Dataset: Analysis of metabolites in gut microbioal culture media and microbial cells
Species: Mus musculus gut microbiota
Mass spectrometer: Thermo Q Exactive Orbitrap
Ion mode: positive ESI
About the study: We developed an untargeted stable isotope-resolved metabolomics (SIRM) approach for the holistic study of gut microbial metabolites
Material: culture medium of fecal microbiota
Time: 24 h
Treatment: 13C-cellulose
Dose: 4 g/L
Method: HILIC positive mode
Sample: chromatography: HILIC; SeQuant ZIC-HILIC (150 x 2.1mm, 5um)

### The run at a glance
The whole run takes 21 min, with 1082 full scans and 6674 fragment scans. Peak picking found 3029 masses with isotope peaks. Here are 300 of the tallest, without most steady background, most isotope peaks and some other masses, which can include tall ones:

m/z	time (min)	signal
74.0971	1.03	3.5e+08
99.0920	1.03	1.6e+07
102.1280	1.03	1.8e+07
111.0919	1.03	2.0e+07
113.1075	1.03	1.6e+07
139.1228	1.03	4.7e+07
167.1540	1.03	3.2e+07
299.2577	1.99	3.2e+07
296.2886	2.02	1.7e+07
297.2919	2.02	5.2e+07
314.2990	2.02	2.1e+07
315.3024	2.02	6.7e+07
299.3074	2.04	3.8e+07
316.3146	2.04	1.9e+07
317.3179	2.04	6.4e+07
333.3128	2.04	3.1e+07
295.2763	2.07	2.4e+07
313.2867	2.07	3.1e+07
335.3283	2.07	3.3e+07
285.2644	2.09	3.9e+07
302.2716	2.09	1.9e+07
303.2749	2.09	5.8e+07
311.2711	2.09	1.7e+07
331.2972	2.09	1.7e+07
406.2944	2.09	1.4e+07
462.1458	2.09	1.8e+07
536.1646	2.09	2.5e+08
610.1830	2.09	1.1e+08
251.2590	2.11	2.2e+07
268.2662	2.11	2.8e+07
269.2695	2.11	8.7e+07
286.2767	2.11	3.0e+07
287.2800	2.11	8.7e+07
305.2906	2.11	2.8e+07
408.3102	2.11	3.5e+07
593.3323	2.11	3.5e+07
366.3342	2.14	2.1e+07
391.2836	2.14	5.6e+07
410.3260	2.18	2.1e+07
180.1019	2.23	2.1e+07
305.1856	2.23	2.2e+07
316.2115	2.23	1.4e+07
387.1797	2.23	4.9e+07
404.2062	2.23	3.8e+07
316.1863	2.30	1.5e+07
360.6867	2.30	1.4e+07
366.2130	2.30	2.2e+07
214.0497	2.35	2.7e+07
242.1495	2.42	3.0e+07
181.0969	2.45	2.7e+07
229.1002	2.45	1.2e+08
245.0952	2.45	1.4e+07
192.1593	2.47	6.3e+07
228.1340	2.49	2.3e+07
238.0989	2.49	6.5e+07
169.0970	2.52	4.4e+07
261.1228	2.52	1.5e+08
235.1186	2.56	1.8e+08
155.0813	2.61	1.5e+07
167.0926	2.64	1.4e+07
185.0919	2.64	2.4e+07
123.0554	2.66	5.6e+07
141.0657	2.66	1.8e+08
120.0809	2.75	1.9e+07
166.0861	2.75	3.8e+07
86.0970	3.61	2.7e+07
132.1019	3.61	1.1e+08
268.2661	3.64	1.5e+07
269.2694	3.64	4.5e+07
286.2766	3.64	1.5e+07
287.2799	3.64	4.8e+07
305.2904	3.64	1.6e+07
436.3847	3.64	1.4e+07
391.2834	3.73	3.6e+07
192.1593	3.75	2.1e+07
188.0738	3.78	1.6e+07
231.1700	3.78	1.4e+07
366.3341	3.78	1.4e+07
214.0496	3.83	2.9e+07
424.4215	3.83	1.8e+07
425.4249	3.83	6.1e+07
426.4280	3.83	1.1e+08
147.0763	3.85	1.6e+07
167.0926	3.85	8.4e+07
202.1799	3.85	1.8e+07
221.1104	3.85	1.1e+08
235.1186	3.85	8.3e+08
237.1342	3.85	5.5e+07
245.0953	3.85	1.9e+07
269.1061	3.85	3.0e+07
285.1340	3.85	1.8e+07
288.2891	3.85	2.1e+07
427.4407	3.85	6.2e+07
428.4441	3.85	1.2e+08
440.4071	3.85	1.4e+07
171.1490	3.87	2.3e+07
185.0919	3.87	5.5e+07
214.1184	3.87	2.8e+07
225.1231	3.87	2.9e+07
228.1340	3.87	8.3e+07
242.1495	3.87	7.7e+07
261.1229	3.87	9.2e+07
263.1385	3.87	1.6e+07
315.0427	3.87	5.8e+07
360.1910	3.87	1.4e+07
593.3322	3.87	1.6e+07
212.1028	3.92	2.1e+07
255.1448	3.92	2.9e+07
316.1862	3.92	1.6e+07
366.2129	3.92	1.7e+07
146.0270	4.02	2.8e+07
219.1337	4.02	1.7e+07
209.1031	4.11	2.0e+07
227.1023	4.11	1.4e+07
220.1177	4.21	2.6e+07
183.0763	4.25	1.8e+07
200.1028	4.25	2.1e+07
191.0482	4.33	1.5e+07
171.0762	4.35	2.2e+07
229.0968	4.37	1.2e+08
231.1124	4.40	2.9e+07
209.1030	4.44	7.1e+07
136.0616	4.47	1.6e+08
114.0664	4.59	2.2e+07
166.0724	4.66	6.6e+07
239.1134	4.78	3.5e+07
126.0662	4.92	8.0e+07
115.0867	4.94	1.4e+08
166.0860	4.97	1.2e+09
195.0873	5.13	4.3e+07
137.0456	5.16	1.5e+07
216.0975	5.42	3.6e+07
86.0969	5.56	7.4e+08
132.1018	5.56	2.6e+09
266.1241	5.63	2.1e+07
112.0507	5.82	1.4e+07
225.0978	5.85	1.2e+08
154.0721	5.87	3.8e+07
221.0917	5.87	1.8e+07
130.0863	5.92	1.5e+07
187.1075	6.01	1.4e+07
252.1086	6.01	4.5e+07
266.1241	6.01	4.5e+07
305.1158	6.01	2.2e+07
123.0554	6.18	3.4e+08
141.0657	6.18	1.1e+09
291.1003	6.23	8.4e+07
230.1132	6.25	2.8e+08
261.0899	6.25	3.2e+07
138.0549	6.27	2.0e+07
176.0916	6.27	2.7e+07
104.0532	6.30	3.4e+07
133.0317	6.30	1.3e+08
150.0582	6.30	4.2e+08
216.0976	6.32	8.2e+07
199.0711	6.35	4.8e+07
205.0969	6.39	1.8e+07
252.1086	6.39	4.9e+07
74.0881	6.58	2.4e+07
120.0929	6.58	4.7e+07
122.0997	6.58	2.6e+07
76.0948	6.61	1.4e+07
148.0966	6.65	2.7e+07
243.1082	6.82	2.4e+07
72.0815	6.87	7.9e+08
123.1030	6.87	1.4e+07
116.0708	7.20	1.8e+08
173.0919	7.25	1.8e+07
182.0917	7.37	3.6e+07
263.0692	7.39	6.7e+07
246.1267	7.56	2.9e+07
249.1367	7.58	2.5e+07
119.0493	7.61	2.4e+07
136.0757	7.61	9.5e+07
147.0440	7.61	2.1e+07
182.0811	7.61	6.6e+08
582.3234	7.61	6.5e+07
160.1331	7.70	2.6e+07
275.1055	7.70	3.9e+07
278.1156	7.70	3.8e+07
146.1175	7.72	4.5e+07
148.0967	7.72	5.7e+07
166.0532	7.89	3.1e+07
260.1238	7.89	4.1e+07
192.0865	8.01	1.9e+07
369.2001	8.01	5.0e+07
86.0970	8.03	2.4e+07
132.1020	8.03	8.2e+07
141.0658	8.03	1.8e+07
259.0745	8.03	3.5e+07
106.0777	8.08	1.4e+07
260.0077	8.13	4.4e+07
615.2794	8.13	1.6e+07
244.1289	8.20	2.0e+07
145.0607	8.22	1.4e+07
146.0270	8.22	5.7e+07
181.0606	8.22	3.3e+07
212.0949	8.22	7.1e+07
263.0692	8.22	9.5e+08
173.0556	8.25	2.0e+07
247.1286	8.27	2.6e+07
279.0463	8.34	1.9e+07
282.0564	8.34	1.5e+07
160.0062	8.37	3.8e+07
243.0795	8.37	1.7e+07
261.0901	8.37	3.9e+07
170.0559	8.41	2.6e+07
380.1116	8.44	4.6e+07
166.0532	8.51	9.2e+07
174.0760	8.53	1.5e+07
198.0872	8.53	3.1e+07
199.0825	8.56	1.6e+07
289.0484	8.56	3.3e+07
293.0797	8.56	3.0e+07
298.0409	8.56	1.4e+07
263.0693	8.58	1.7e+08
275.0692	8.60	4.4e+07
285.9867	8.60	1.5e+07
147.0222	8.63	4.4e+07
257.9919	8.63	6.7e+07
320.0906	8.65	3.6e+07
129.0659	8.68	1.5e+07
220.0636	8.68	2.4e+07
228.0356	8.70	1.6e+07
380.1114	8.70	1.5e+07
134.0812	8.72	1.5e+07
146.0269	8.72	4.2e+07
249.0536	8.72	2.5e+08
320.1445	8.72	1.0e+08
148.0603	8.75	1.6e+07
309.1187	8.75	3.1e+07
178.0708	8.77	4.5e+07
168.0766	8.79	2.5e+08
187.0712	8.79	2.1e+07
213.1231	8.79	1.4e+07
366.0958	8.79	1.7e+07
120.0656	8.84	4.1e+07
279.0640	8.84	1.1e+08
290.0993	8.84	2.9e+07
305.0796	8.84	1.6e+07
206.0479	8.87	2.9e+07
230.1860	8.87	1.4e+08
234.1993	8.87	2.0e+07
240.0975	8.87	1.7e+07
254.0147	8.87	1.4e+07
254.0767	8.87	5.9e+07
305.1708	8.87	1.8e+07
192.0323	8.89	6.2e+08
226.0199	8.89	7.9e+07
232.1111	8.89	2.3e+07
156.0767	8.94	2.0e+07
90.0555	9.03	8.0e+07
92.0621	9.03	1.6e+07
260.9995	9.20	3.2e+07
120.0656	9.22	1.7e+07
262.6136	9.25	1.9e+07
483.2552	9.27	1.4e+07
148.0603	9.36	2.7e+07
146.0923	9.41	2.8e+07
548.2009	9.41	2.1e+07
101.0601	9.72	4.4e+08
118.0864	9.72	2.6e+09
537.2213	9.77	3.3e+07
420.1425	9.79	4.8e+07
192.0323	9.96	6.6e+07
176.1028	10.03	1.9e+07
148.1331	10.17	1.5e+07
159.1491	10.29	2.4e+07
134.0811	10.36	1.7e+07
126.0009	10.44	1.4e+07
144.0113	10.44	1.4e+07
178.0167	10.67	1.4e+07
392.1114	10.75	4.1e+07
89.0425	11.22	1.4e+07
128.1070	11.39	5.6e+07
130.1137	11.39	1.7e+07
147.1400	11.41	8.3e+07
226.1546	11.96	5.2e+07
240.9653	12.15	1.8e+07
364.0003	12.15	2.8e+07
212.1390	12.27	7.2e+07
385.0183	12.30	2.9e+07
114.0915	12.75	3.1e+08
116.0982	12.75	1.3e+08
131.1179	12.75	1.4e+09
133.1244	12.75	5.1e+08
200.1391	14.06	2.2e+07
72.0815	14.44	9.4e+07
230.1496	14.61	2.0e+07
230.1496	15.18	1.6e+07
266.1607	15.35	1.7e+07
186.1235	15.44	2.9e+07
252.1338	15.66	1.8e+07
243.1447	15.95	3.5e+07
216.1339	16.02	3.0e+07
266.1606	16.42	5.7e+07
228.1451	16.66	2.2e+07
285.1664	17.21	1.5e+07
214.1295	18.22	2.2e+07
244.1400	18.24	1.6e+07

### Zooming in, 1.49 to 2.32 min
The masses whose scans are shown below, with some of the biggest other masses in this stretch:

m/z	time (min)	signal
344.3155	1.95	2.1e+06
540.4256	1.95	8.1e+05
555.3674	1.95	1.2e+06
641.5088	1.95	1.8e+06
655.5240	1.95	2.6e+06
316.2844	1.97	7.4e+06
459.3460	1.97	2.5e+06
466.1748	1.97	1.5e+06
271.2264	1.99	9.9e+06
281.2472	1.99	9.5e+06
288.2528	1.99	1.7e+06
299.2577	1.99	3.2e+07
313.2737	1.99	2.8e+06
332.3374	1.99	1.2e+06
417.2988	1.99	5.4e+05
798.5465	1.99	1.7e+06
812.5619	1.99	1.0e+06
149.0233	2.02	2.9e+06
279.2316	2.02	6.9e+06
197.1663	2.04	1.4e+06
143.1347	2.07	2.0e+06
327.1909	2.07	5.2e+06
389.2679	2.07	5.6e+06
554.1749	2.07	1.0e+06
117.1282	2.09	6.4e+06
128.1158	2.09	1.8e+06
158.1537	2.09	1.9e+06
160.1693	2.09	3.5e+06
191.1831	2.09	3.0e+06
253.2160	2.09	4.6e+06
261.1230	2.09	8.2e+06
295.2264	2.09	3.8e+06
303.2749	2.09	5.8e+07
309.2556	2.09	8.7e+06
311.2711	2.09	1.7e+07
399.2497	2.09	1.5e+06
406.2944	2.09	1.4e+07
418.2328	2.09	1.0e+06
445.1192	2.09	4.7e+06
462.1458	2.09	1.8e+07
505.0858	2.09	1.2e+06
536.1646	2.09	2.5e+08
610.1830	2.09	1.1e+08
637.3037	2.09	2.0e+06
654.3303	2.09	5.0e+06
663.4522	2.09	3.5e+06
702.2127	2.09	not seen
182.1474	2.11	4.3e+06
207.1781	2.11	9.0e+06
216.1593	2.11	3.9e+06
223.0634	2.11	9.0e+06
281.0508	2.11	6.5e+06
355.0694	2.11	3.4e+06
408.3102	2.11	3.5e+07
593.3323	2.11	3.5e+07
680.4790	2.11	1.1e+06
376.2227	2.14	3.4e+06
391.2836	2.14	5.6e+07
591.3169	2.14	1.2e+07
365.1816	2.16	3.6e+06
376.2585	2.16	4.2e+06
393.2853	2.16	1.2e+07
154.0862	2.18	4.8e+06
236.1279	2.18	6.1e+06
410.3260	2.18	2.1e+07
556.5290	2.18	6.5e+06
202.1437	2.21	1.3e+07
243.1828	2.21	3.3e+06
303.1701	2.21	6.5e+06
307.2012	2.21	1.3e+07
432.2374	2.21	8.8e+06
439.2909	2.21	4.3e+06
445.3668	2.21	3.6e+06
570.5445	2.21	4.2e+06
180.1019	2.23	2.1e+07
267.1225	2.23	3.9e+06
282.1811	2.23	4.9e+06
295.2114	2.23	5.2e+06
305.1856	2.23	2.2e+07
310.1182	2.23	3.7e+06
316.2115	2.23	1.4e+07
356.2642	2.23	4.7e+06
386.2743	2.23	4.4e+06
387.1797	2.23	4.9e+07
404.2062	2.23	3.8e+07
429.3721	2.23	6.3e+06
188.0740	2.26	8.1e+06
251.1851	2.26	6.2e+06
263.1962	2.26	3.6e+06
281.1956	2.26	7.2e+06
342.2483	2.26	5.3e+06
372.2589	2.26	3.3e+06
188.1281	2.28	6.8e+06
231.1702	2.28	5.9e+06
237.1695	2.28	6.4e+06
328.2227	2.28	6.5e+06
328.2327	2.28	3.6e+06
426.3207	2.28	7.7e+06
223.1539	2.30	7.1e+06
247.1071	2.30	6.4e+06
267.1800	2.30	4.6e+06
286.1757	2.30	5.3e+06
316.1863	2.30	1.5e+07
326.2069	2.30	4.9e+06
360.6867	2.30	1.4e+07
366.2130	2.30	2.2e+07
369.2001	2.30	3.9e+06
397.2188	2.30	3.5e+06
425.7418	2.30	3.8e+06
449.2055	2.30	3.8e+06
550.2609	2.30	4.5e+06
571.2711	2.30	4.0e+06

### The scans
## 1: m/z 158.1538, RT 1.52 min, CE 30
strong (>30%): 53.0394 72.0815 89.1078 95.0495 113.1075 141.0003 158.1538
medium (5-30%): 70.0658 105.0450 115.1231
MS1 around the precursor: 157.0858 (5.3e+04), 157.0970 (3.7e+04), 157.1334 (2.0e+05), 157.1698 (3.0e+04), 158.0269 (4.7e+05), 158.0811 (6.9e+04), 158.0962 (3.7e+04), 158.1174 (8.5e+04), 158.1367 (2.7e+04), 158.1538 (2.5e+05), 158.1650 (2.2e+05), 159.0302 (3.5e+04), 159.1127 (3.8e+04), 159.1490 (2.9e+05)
C9H20NO+; most likely C9H19NO as [M+H]+. No structure assigned. The spectrum may be mixed.

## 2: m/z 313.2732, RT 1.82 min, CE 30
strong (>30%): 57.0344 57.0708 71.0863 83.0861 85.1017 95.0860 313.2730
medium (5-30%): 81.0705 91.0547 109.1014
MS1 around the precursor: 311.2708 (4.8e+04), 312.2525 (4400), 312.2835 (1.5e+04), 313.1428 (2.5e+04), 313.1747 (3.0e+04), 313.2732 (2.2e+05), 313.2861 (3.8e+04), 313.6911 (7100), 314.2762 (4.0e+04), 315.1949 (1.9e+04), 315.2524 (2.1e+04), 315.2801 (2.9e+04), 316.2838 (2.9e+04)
Likely the lipid MG 16:0 (C19H38O4, [M+H-H2O]+). Estimated probability 0.82.
Assigned peaks: 57.0344 C3H5O+; 57.0708 C4H9+; 71.0863 C5H11+; 81.0705 C6H9+; 83.0861 C6H11+; 85.1017 C6H13+; 91.0547 C7H7+; 95.0860 C7H11+; 109.1014 C8H13+; 313.2730 precursor

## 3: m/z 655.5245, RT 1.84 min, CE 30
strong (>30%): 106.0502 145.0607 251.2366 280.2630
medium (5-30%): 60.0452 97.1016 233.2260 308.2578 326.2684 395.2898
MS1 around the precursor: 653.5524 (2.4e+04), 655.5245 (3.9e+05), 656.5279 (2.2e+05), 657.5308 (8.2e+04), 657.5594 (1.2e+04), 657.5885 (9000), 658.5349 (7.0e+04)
C37H71N2O7+; most likely C37H70N2O7 as [M+H]+. No structure assigned. Estimated probability 0.99.
Assigned peaks: 60.0452 C2H6NO+; 97.1016 C7H13+; 106.0502 C3H8NO3+; 145.0607 C5H9N2O3+; 233.2260 C17H29+; 251.2366 C17H31O+; 280.2630 C18H34NO+; 308.2578 C19H34NO2+; 326.2684 C19H36NO3+; 395.2898 C22H39N2O4+

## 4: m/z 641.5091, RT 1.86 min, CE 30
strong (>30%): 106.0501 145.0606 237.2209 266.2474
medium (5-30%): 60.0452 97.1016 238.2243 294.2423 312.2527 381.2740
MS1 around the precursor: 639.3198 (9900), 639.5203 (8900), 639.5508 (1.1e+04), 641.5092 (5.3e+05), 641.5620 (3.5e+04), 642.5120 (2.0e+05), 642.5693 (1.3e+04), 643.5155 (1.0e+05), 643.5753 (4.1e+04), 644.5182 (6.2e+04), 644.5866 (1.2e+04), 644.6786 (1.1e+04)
C36H69N2O7+; most likely C36H68N2O7 as [M+H]+. No structure assigned. Estimated probability 0.99. Likely class: Carboxylic acids and derivatives.
Chance of each structure for C36H68N2O7 [M+H]+: CC(C)CCCCCCCCCCCC(=O)OC(CCCCCCCCCCC(C)C)CC(=O)NCC(=O)NC(CO)C(=O)O 0.10; Topostin D (D640), CCCCCCCCCCCCCC(CC(=O)NCC(=O)NC(CO)C(=O)O)OC(=O)CCCCCCCCCCCC(C)C 0.08; none of these 0.82
Assigned peaks: 60.0452 C2H6NO+; 97.1016 C7H13+; 106.0501 C3H8NO3+; 145.0606 C5H9N2O3+; 237.2209 C16H29O+; 266.2474 C17H32NO+; 294.2423 C18H32NO2+; 312.2527 C18H34NO3+; 381.2740 C21H37N2O4+

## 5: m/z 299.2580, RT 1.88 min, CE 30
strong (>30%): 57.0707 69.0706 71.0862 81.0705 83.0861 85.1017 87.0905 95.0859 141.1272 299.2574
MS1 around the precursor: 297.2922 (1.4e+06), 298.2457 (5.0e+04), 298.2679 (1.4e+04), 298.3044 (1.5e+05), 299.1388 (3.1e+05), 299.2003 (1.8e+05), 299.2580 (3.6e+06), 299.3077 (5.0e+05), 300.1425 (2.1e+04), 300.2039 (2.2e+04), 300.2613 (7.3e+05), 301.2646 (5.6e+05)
Likely the lipid MG 15:0 (C18H36O4, [M+H-H2O]+). Estimated probability 0.75.
Assigned peaks: 57.0707 C4H9+; 69.0706 C5H9+; 71.0862 C5H11+; 81.0705 C6H9+; 83.0861 C6H11+; 85.1017 C6H13+; 95.0859 C7H11+; 141.1272 C9H17O+ loss of C9H18O2; 299.2574 precursor

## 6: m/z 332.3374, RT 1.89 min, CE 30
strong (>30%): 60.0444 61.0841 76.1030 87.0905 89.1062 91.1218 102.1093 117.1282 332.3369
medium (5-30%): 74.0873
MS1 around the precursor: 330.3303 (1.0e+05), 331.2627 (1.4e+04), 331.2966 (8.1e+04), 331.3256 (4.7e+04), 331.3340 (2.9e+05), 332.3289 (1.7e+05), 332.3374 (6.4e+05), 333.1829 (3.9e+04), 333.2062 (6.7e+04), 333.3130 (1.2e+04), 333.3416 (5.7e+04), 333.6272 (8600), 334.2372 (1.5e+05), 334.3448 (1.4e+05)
Fragments with one fitting formula: 117.1282 C7H17O+, 60.0444 C2H6NO+. No formula scored well. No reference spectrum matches.

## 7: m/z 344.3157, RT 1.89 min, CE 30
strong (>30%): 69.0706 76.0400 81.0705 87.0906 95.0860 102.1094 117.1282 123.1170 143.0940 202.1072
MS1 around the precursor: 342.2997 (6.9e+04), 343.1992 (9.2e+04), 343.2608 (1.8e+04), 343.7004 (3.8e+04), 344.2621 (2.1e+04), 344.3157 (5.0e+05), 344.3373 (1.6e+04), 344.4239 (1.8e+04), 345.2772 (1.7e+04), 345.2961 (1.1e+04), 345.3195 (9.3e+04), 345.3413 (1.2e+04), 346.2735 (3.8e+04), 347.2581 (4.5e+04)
Tentative composition C20H42NO3+. Estimated probability 0.79.
Assigned peaks: 69.0706 C5H9+; 76.0400 C2H6NO2+; 81.0705 C6H9+; 95.0860 C7H11+; 117.1282 C7H17O+; 123.1170 C9H15+

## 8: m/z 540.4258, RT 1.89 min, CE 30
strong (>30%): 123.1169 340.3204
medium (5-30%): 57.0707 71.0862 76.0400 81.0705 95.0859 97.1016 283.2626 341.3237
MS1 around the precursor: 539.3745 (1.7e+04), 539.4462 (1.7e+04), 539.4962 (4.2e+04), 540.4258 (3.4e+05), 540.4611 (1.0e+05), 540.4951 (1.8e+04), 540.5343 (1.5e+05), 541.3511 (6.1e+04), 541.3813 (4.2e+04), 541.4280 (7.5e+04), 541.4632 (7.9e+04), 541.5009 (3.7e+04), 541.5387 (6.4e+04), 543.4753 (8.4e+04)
Tentative composition C31H58NO6+. The call may need more than this one scan. Estimated probability 0.80.
Assigned peaks: 57.0707 C4H9+; 71.0862 C5H11+; 81.0705 C6H9+; 95.0859 C7H11+; 97.1016 C7H13+; 123.1169 C9H15+; 283.2626 C18H35O2+; 340.3204 C21H42NO2+

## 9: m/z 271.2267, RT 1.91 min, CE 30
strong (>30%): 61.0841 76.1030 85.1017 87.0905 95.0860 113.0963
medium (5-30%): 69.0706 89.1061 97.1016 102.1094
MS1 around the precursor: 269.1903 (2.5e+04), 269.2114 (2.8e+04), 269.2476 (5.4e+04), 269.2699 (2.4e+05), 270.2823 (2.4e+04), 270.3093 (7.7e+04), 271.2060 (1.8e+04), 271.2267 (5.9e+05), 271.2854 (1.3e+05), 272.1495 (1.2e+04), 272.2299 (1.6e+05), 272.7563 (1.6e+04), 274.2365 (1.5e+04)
C16H31O3+; most likely C16H30O3 as [M+H]+. No structure assigned. Estimated probability 0.85.
Assigned peaks: 69.0706 C5H9+; 85.1017 C6H13+ loss of C10H18O3; 95.0860 C7H11+ loss of C9H20O3; 97.1016 C7H13+ loss of C9H18O3; 113.0963 C7H13O+ loss of C9H18O2

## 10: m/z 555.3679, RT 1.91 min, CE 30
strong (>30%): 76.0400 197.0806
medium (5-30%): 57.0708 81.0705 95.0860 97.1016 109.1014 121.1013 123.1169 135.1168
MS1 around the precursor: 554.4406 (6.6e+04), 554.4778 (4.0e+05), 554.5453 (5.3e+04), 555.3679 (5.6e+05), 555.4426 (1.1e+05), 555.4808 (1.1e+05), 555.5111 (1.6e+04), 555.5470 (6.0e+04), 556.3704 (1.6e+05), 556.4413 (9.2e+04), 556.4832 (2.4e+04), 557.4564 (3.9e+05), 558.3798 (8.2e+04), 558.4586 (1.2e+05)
Fragments with one fitting formula: 135.1168 C10H15+, 123.1169 C9H15+, 121.1013 C9H13+, 109.1014 C8H13+, 97.1016 C7H13+, 95.0860 C7H11+, 81.0705 C6H9+, 76.0400 C2H6NO2+, 57.0708 C4H9+. No formula scored well. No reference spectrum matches.

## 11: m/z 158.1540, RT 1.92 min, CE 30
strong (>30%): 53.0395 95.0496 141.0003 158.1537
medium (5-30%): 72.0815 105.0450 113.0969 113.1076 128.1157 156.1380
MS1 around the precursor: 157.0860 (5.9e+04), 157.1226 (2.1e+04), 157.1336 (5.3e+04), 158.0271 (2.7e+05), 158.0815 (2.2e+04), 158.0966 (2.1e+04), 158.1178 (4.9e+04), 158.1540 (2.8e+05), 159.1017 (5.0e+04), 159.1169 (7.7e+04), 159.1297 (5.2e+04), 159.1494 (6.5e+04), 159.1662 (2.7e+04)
C9H20NO+; most likely C9H19NO as [M+H]+. No structure assigned. The spectrum may be mixed.

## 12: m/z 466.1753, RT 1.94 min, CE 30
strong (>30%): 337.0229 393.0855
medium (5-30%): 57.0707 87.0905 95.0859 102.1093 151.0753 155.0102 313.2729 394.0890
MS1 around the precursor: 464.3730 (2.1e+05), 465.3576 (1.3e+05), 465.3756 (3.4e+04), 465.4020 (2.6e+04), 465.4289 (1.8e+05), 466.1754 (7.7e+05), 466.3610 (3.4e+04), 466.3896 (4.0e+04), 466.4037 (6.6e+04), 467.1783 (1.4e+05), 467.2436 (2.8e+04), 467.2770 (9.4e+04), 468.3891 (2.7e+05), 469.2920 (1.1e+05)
Fragments with one fitting formula: 95.0859 C7H11+, 57.0707 C4H9+. No formula scored well. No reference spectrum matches.

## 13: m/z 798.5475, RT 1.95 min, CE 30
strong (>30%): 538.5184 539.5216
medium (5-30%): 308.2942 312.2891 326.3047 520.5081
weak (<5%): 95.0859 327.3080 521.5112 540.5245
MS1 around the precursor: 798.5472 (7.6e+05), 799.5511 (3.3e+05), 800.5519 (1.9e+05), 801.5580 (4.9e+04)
A weak lead: PI-Cer 34:0;O3, C40H80NO12P, [M+H]+. Estimated probability 0.61.
Assigned peaks: 95.0859 C7H11+; 308.2942 C20H38NO+; 312.2891 C19H38NO2+; 326.3047 C20H40NO2+; 520.5081 C34H66NO2+; 538.5184 C34H68NO3+

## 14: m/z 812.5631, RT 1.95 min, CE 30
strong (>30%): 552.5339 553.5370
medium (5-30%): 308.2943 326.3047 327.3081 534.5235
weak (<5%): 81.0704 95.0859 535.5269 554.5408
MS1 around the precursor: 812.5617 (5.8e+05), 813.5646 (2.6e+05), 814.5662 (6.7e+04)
A weak lead: PI-Cer 35:0;O3, C41H82NO12P, [M+H]+. Estimated probability 0.54.
Assigned peaks: 95.0859 C7H11+; 308.2943 C20H38NO+; 326.3047 C20H40NO2+; 534.5235 C35H68NO2+; 552.5339 C35H70NO3+

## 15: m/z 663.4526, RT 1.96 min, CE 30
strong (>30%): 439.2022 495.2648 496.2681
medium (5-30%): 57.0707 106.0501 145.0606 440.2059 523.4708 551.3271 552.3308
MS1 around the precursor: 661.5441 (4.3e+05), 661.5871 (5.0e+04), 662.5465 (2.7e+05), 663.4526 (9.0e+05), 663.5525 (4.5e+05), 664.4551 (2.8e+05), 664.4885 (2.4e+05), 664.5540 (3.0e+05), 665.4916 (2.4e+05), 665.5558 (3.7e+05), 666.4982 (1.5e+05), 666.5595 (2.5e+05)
Likely Tris(2,4-di-tert-butylphenyl)phosphate, CC(C)(C)c1ccc(OP(=O)(Oc2ccc(C(C)(C)C)cc2C(C)(C)C)Oc2ccc(C(C)(C)C)cc2C(C)(C)C)c(C(C)(C)C)c1 or a close isomer (C42H63O4P, [M+H]+). Estimated probability 0.75. Likely class: Organic phosphoric acids and derivatives.
Chance of each structure for C42H63O4P [M+H]+: Tris(2,4-di-tert-butylphenyl)phosphate, CC(C)(C)c1ccc(OP(=O)(Oc2ccc(C(C)(C)C)cc2C(C)(C)C)Oc2ccc(C(C)(C)C)cc2C(C)(C)C)c(C(C)(C)C)c1 0.43; tris(2,6-ditert-butylphenyl) phosphate, CC(C)(C)c1cccc(C(C)(C)C)c1OP(=O)(Oc1c(C(C)(C)C)cccc1C(C)(C)C)Oc1c(C(C)(C)C)cccc1C(C)(C)C 0.11; tris(2,3-ditert-butylphenyl) phosphate, CC(C)(C)c1cccc(OP(=O)(Oc2cccc(C(C)(C)C)c2C(C)(C)C)Oc2cccc(C(C)(C)C)c2C(C)(C)C)c1C(C)(C)C 0.11; CC(C)(C)c1cc(OP(=O)(Oc2ccc(C(C)(C)C)cc2C(C)(C)C)Oc2ccc(C(C)(C)C)cc2C(C)(C)C)cc(C(C)(C)C)c1 0.03; none of these 0.32
Assigned peaks: 57.0707 C4H9+; 439.2022 C26H32O4P+; 495.2648 C30H40O4P+ loss of C12H24; 551.3271 C34H48O4P+ loss of C8H16

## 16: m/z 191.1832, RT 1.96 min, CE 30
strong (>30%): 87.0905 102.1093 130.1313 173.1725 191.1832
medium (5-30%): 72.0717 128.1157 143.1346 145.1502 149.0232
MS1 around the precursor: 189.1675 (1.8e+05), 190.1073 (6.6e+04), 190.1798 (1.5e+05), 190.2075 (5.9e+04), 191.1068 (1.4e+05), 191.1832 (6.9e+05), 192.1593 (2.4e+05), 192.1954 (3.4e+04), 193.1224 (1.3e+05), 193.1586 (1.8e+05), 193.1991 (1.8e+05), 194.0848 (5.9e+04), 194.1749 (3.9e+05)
Losses from the precursor: H2O to 173.1725. No formula scored well. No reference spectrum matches.

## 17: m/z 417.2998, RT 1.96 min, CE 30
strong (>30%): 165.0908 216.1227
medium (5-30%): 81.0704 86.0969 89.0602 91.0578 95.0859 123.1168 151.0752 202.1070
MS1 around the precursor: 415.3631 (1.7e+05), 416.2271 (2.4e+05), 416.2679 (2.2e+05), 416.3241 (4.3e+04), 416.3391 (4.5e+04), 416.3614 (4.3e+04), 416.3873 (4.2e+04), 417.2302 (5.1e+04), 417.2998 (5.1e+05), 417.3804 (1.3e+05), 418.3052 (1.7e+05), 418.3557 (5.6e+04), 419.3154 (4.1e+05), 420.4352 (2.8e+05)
Fragments with one fitting formula: 123.1168 C9H15+, 95.0859 C7H11+, 89.0602 C4H9O2+, 86.0969 C5H12N+, 81.0704 C6H9+. Commonly read as 89.0602 (polyethylene glycol unit), 86.0969 (leucine or isoleucine immonium), though other structures fit. No formula scored well. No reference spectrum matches.

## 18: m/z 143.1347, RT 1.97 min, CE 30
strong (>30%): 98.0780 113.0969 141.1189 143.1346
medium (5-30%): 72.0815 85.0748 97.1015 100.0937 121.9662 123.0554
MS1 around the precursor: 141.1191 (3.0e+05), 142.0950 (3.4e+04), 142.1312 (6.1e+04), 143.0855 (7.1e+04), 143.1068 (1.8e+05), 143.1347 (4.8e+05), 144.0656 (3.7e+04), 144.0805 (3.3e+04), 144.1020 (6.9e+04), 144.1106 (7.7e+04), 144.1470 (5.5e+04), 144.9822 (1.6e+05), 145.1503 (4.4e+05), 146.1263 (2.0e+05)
Losses from the precursor: C2H7N to 98.0780. No formula scored well. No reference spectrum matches.

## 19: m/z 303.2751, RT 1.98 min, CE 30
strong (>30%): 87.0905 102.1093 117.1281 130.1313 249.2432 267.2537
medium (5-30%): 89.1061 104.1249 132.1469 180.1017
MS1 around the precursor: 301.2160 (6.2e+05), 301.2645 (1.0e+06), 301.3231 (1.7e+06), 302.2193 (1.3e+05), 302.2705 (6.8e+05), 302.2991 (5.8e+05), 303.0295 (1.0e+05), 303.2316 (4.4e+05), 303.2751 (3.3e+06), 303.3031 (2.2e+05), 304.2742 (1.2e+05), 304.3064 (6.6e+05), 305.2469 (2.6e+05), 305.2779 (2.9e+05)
Losses from the precursor: 2 H2O to 267.2537, 3 H2O to 249.2432. No formula scored well. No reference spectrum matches.

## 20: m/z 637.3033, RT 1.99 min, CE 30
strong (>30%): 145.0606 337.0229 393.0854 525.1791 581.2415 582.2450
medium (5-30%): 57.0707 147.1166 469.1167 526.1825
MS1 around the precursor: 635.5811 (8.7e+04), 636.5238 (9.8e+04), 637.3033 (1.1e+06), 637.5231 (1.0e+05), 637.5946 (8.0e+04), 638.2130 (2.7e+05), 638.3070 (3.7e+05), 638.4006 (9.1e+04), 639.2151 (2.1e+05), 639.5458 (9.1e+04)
Tentative composition C33H51O8P2+. Estimated probability 0.58.
Chance of each structure for C33H50O8P2 [M+H]+: CC(C)(C)c1ccc(OP2(=O)OCC3(CO2)COP(=O)(Oc2ccc(C(C)(C)C)cc2C(C)(C)C)OC3)c(C(C)(C)C)c1 0.47; none of these 0.53
Assigned peaks: 57.0707 C4H9+; 147.1166 C11H15+; 393.0854 C15H23O8P2+; 469.1167 C21H27O8P2+ loss of C12H24; 525.1791 C25H35O8P2+ loss of C8H16; 581.2415 C29H43O8P2+ loss of C4H8

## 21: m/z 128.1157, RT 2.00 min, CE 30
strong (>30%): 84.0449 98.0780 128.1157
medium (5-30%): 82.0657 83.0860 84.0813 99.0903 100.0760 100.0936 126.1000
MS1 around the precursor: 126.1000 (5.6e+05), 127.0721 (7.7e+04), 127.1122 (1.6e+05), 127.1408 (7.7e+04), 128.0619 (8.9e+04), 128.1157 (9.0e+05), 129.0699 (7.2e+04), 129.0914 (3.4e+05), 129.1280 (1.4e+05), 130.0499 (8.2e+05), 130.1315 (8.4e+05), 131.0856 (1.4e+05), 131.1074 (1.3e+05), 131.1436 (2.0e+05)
No formula scored well. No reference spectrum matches.

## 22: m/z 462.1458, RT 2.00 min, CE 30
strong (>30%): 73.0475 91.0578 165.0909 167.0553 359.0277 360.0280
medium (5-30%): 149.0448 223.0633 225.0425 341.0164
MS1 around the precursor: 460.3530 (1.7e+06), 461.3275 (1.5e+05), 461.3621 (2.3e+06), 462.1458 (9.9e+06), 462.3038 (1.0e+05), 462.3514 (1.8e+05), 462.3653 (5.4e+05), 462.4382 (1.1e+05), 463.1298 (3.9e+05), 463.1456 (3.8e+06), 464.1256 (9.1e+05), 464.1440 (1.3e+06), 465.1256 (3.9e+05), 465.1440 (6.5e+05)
Reads as siloxane background ion. Estimated probability 0.95.

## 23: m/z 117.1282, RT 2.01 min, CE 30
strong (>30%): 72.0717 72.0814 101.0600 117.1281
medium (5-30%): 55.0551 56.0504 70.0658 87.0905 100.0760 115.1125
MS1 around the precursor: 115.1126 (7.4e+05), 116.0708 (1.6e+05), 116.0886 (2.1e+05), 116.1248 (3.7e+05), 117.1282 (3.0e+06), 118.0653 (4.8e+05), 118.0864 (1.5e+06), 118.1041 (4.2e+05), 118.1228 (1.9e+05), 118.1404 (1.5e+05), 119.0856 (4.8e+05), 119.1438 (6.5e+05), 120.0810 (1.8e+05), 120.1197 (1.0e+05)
Losses from the precursor: C2H7N to 72.0717. Fragments with one fitting formula: 115.1125 C7H15O+, 72.0814 C4H10N+. No formula scored well. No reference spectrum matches.

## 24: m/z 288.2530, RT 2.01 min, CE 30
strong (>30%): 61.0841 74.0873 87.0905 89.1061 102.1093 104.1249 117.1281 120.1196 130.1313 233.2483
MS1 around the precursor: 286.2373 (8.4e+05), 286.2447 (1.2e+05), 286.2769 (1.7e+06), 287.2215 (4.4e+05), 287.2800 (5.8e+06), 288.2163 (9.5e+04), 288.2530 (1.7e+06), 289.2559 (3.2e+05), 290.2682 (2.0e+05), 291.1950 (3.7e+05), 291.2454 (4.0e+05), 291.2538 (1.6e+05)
Appears at about the same time as scan 9, and together they fit one molecule, C16H30O3, as [M+H]+ there and [M+NH4]+ here. So this ion is probably C16H34NO3+.

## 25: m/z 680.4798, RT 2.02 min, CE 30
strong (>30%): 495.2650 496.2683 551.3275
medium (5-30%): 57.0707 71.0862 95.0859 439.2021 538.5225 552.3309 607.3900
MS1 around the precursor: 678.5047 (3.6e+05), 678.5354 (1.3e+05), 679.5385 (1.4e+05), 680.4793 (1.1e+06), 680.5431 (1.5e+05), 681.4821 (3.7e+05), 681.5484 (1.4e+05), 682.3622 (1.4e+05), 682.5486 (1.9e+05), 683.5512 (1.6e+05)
Elutes with scan 15, and the two masses fit one molecule, C42H63O4P, as [M+H]+ there and [M+NH4]+ here. Tentatively Tris(2,4-di-tert-butylphenyl)phosphate, CC(C)(C)c1ccc(OP(=O)(Oc2ccc(C(C)(C)C)cc2C(C)(C)C)Oc2ccc(C(C)(C)C)cc2C(C)(C)C)c(C(C)(C)C)c1 or a related isomer (C42H63O4P, [M+NH4]+). Estimated probability 0.52.
Chance of each structure for C42H63O4P [M+NH4]+: Tris(2,4-di-tert-butylphenyl)phosphate, CC(C)(C)c1ccc(OP(=O)(Oc2ccc(C(C)(C)C)cc2C(C)(C)C)Oc2ccc(C(C)(C)C)cc2C(C)(C)C)c(C(C)(C)C)c1 0.13; tris(3,5-ditert-butylphenyl) phosphate, CC(C)(C)c1cc(OP(=O)(Oc2cc(C(C)(C)C)cc(C(C)(C)C)c2)Oc2cc(C(C)(C)C)cc(C(C)(C)C)c2)cc(C(C)(C)C)c1 0.03; none of these 0.84
Assigned peaks: 57.0707 C4H9+; 71.0862 C5H11+; 95.0859 C7H11+; 439.2021 C26H32O4P+; 495.2650 C30H40O4P+ loss of C12H27N; 551.3275 C34H48O4P+ loss of C8H19N; 607.3900 C38H56O4P+ loss of C4H11N

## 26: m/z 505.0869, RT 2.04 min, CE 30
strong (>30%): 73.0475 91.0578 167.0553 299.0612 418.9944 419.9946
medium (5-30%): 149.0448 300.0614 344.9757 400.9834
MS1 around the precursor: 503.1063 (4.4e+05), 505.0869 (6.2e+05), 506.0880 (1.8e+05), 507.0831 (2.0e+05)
No formula scored well. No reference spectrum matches.

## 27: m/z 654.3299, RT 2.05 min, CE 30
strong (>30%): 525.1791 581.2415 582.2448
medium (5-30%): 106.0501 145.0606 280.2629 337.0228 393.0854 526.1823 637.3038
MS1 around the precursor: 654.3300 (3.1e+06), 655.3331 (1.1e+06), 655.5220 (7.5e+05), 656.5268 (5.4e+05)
Losses from the precursor: NH3 to 637.3038. Fragments with one fitting formula: 145.0606 C5H9N2O3+, 106.0501 C3H8NO3+. Candidate ion formulas, none certain: C36H48NO10+, score 0.13. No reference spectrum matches.

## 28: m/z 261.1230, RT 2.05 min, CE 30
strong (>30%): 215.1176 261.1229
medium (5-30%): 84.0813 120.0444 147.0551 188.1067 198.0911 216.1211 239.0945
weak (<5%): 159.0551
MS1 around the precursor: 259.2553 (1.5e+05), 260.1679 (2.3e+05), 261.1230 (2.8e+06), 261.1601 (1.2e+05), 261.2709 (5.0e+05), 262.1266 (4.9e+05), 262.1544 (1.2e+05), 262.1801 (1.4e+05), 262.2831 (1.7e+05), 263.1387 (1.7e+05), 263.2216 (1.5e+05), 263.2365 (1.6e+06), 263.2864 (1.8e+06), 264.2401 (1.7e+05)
C14H17N2O3+; most likely C14H16N2O3 as [M+H]+. No structure assigned. Estimated probability 0.93.
Chance of each structure for C14H16N2O3 [M+H]+: 4-methyl-2-[(3-oxoisoindol-1-ylidene)amino]pentanoic acid, CC(C)CC(N=C1NC(=O)c2ccccc21)C(=O)O 0.10; none of these 0.90
Assigned peaks: 84.0813 C5H10N+ loss of C9H7NO3; 120.0444 C7H6NO+ loss of C7H11NO2; 147.0551 C8H7N2O+ loss of C6H10O2; 159.0551 C9H7N2O+ loss of C5H10O2; 188.1067 C12H14NO+ loss of C2H3NO2; 198.0911 C13H12NO+ loss of CH5NO2; 215.1176 C13H15N2O+ loss of CH2O2; 261.1229 precursor

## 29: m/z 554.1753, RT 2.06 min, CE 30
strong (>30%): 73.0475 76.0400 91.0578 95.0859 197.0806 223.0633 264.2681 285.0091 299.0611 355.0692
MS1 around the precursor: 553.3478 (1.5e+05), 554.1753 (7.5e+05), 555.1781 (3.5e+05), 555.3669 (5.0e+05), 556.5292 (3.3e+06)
Fragments with one fitting formula: 95.0859 C7H11+, 76.0400 C2H6NO2+. No formula scored well. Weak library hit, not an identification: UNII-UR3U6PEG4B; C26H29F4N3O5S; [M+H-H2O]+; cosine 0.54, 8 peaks.

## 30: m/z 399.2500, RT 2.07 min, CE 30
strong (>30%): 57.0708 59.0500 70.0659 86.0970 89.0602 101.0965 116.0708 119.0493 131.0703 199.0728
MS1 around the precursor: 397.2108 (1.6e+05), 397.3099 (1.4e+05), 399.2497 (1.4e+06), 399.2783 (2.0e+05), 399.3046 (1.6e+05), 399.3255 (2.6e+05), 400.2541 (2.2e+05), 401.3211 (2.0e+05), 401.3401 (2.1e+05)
Fragments with one fitting formula: 116.0708 C5H10NO2+, 101.0965 C6H13O+, 89.0602 C4H9O2+, 86.0970 C5H12N+, 70.0659 C4H8N+, 59.0500 C3H7O+, 57.0708 C4H9+. Commonly read as 89.0602 (polyethylene glycol unit), 86.0970 (leucine or isoleucine immonium), 70.0659 (proline immonium), though other structures fit. No formula scored well. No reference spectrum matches.

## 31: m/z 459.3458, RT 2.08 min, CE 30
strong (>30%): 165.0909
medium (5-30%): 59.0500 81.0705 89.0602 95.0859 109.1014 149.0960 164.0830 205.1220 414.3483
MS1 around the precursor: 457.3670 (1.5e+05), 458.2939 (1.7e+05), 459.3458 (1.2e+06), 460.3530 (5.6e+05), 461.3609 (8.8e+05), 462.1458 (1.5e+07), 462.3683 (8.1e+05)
C29H47O4+; most likely C29H46O4 as [M+H]+. No structure assigned. Estimated probability 0.73. Likely class: Prenol lipids.
Assigned peaks: 59.0500 C3H7O+; 81.0705 C6H9+; 95.0859 C7H11+; 109.1014 C8H13+; 149.0960 C10H13O+; 164.0830 C10H12O2+•; 165.0909 C10H13O2+; 205.1220 C13H17O2+; 414.3483 C28H46O2+•

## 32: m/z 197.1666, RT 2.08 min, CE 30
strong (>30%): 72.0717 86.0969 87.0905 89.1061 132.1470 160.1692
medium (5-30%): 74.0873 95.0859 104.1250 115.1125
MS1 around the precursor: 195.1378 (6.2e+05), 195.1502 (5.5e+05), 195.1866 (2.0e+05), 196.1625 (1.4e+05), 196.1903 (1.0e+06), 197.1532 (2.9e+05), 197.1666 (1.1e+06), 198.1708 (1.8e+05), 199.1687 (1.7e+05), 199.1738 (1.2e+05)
Fragments with one fitting formula: 115.1125 C7H15O+, 95.0859 C7H11+, 86.0969 C5H12N+. Commonly read as 86.0969 (leucine or isoleucine immonium), though other structures fit. No formula scored well. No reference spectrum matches.

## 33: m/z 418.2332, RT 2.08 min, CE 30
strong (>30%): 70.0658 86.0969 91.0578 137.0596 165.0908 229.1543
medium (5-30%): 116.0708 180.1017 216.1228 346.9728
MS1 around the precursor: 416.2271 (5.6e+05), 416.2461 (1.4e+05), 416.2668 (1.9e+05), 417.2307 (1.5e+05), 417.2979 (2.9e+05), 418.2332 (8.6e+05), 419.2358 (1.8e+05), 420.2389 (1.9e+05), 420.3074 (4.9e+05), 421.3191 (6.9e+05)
Fragments with one fitting formula: 116.0708 C5H10NO2+, 86.0969 C5H12N+, 70.0658 C4H8N+. Commonly read as 86.0969 (leucine or isoleucine immonium), 70.0658 (proline immonium), though other structures fit. Candidate ion formulas, none certain: C22H32N3O5+, score 0.19. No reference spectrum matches.

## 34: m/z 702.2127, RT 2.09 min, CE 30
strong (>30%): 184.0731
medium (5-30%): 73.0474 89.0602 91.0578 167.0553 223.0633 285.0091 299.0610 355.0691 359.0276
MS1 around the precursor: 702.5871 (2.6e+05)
Reads as siloxane background ion. Estimated probability 0.95.

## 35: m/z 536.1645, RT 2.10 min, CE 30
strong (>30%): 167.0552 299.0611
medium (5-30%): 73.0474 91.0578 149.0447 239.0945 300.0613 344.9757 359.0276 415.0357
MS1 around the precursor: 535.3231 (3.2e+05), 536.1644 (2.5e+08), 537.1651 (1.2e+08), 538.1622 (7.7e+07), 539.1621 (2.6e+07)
Reads as siloxane background ion. Estimated probability 0.95.

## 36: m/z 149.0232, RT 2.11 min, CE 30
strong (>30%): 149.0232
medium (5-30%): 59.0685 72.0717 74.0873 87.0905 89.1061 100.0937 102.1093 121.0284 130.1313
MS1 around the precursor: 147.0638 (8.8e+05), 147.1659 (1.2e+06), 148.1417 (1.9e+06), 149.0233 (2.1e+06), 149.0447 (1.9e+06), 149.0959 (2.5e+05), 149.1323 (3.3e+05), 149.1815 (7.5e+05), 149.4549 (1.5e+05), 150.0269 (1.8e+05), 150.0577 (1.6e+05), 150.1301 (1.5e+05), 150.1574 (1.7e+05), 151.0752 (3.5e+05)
Tentative composition C8H5O3+. The spectrum may be mixed.

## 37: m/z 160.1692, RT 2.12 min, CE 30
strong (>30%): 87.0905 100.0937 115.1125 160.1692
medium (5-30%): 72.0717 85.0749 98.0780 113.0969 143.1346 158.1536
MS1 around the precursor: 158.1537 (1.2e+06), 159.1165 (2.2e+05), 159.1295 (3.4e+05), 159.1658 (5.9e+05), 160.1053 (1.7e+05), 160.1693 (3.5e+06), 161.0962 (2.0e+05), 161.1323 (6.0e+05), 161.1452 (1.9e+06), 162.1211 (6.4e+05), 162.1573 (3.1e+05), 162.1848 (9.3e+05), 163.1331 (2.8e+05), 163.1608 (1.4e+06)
Tentative composition C9H22NO+.

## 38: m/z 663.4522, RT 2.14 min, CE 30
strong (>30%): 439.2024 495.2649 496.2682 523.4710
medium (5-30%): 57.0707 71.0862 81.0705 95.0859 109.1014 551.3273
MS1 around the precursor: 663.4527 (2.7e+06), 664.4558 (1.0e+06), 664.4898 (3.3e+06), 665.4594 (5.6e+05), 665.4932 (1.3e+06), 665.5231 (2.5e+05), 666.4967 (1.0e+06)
C42H64O4P+; most likely C42H63O4P as [M+H]+. No structure assigned. Estimated probability 0.81.
Chance of each structure for C42H63O4P [M+H]+: Tris(2,4-di-tert-butylphenyl)phosphate, CC(C)(C)c1ccc(OP(=O)(Oc2ccc(C(C)(C)C)cc2C(C)(C)C)Oc2ccc(C(C)(C)C)cc2C(C)(C)C)c(C(C)(C)C)c1 0.20; tris(3,5-ditert-butylphenyl) phosphate, CC(C)(C)c1cc(OP(=O)(Oc2cc(C(C)(C)C)cc(C(C)(C)C)c2)Oc2cc(C(C)(C)C)cc(C(C)(C)C)c2)cc(C(C)(C)C)c1 0.11; tris(2,3-ditert-butylphenyl) phosphate, CC(C)(C)c1cccc(OP(=O)(Oc2cccc(C(C)(C)C)c2C(C)(C)C)Oc2cccc(C(C)(C)C)c2C(C)(C)C)c1C(C)(C)C 0.05; tris(3,4-ditert-butylphenyl) phosphate, CC(C)(C)c1ccc(OP(=O)(Oc2ccc(C(C)(C)C)c(C(C)(C)C)c2)Oc2ccc(C(C)(C)C)c(C(C)(C)C)c2)cc1C(C)(C)C 0.04; tris(2,5-ditert-butylphenyl) phosphate, CC(C)(C)c1ccc(C(C)(C)C)c(OP(=O)(Oc2cc(C(C)(C)C)ccc2C(C)(C)C)Oc2cc(C(C)(C)C)ccc2C(C)(C)C)c1 0.03; none of these 0.57
Assigned peaks: 57.0707 C4H9+; 71.0862 C5H11+; 81.0705 C6H9+; 95.0859 C7H11+; 109.1014 C8H13+; 439.2024 C26H32O4P+; 495.2649 C30H40O4P+ loss of C12H24; 551.3273 C34H48O4P+ loss of C8H16

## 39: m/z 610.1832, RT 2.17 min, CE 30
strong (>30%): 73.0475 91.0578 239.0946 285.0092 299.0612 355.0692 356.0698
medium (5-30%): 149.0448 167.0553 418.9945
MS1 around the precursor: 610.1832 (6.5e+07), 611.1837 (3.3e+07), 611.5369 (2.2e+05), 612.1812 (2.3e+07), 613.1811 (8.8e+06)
Reads as siloxane background ion. Estimated probability 0.95.

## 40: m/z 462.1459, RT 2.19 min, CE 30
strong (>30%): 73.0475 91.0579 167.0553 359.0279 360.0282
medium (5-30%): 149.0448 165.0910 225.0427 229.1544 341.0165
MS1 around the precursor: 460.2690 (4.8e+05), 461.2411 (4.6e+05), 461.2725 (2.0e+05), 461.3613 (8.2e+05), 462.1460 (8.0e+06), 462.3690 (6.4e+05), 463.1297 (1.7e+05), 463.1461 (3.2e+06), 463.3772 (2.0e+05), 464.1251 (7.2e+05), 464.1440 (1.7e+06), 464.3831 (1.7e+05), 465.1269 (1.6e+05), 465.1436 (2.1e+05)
Reads as siloxane background ion. Estimated probability 0.95.

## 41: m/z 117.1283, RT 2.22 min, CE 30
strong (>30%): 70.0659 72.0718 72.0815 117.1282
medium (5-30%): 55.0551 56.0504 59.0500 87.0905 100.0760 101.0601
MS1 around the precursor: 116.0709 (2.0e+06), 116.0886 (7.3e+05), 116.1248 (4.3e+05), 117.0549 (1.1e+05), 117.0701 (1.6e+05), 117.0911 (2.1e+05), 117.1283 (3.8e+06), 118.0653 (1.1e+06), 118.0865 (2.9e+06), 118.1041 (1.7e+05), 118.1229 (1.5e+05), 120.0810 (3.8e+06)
Losses from the precursor: C2H7N to 72.0718. Fragments with one fitting formula: 72.0815 C4H10N+, 59.0500 C3H7O+. No formula scored well. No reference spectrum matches.

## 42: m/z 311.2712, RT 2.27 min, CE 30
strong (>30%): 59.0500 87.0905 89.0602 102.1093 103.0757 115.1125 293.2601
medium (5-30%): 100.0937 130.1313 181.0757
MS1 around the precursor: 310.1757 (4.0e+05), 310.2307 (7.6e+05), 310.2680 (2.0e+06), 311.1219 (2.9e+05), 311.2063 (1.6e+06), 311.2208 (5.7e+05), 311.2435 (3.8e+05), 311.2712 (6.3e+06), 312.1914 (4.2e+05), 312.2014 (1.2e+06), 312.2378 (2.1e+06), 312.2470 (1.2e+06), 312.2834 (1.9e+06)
Losses from the precursor: H2O to 293.2601. Fragments with one fitting formula: 115.1125 C7H15O+, 89.0602 C4H9O2+, 59.0500 C3H7O+. Commonly read as 89.0602 (polyethylene glycol unit), though other structures fit. No formula scored well. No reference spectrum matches.

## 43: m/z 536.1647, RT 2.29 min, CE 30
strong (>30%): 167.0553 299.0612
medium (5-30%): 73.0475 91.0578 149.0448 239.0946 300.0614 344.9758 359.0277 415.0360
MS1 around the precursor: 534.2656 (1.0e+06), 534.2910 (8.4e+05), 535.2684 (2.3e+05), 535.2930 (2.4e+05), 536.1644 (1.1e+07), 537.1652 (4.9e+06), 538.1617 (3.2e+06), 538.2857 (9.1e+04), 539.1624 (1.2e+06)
Reads as siloxane background ion. Estimated probability 0.95.

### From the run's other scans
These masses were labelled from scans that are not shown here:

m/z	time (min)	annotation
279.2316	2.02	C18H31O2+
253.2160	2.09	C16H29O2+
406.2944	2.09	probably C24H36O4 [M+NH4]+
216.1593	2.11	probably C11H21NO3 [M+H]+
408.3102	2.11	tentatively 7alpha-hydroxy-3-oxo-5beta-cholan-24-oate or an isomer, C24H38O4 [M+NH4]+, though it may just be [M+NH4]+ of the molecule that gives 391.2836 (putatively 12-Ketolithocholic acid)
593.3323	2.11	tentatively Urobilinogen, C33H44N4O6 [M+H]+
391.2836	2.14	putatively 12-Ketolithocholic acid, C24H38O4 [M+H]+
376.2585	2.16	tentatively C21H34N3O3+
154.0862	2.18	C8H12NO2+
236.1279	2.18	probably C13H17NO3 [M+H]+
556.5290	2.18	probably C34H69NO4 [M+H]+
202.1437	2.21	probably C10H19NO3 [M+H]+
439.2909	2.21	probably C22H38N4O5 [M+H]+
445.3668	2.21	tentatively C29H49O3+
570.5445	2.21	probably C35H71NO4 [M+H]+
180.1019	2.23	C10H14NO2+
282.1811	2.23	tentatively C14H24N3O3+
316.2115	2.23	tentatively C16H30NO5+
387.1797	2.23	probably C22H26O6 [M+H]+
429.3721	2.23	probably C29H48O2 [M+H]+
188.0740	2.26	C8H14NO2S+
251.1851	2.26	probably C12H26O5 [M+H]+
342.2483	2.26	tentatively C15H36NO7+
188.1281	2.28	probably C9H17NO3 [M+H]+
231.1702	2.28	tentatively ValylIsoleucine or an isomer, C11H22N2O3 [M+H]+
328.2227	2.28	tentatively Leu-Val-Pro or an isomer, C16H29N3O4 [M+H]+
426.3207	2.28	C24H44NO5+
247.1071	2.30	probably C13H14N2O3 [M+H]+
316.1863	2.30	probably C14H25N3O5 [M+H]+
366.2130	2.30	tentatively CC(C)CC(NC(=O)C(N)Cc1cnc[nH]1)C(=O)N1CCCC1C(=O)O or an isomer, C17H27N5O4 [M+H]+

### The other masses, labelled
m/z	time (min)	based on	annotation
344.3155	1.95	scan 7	tentatively C20H42NO3+
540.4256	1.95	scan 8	tentatively C31H58NO6+
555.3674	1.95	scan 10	no label
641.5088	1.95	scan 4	probably C36H68N2O7 [M+H]+
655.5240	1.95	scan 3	probably C37H70N2O7 [M+H]+
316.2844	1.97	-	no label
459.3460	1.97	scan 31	probably C29H46O4 [M+H]+
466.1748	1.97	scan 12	no label
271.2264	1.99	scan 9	probably C16H30O3 [M+H]+
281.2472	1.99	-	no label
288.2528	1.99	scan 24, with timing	probably [M+NH4]+ of the molecule that gives 271.2264 (C16H30O3)
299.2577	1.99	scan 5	likely MG 15:0, C18H36O4 [M+H-H2O]+
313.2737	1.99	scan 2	likely MG 16:0, C19H38O4 [M+H-H2O]+
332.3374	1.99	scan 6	no label
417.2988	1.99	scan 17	no label
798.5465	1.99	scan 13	tentatively PI-Cer 34:0;O3, C40H80NO12P [M+H]+
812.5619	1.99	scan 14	tentatively PI-Cer 35:0;O3, C41H82NO12P [M+H]+
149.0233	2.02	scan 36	tentatively C8H5O3+ (the spectrum may be mixed)
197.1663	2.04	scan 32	no label
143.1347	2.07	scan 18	no label
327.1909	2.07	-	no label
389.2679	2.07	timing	probably [M+H]+ of the molecule that gives 406.2944 (C24H36O4)
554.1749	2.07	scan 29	no label
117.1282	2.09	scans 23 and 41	no label
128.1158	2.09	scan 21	no label
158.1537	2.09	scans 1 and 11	probably C9H19NO [M+H]+ (the spectrum may be mixed)
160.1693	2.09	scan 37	tentatively C9H22NO+
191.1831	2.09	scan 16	no label
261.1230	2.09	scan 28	probably C14H16N2O3 [M+H]+
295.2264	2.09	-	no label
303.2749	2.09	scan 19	no label
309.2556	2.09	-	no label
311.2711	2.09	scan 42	no label
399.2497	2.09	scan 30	no label
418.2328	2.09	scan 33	no label
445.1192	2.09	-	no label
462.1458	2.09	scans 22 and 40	probably a siloxane background ion
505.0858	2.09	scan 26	no label
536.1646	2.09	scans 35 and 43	probably a siloxane background ion
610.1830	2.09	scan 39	probably a siloxane background ion
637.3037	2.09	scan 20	tentatively C33H51O8P2+
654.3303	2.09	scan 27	no label
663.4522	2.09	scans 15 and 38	likely Tris(2,4-di-tert-butylphenyl)phosphate or an isomer, C42H63O4P [M+H]+, usually a lab contaminant
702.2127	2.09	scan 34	probably a siloxane background ion (not in the survey scan, so doubtful)
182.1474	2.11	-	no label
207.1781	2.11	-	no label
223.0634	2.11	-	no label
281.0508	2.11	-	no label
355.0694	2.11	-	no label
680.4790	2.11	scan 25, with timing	probably [M+NH4]+ of the molecule that gives 663.4522 (likely Tris(2,4-di-tert-butylphenyl)phosphate or an isomer), usually a lab contaminant
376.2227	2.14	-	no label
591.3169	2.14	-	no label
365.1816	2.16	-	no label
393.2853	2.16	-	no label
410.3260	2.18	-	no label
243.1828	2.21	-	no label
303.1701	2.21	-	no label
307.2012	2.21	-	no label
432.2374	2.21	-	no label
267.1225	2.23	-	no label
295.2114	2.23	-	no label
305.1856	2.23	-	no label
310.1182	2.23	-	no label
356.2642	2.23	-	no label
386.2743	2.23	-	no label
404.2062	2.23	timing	probably [M+NH4]+ of the molecule that gives 387.1797 (C22H26O6)
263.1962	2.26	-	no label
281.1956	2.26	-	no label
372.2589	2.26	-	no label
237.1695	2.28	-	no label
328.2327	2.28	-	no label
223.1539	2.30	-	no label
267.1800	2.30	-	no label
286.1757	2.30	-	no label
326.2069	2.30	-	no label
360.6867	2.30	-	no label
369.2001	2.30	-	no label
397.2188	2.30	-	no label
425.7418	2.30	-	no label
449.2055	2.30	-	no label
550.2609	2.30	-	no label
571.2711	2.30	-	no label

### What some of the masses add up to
- At 1.99 min, 2 masses probably come from one molecule, C16H30O3: 271.2264 [M+H]+ and 288.2528 [M+NH4]+.
- At 2.09 min, 2 masses probably come from one molecule, likely Tris(2,4-di-tert-butylphenyl)phosphate or an isomer (C42H63O4P), usually a lab contaminant: 663.4522 [M+H]+ and 680.4790 [M+NH4]+.
- At 2.09 min, 2 masses probably come from one molecule, C24H36O4: 406.2944 [M+NH4]+ and 389.2679 [M+H]+.
- At 2.23 min, 2 masses probably come from one molecule, C22H26O6: 387.1797 [M+H]+ and 404.2062 [M+NH4]+.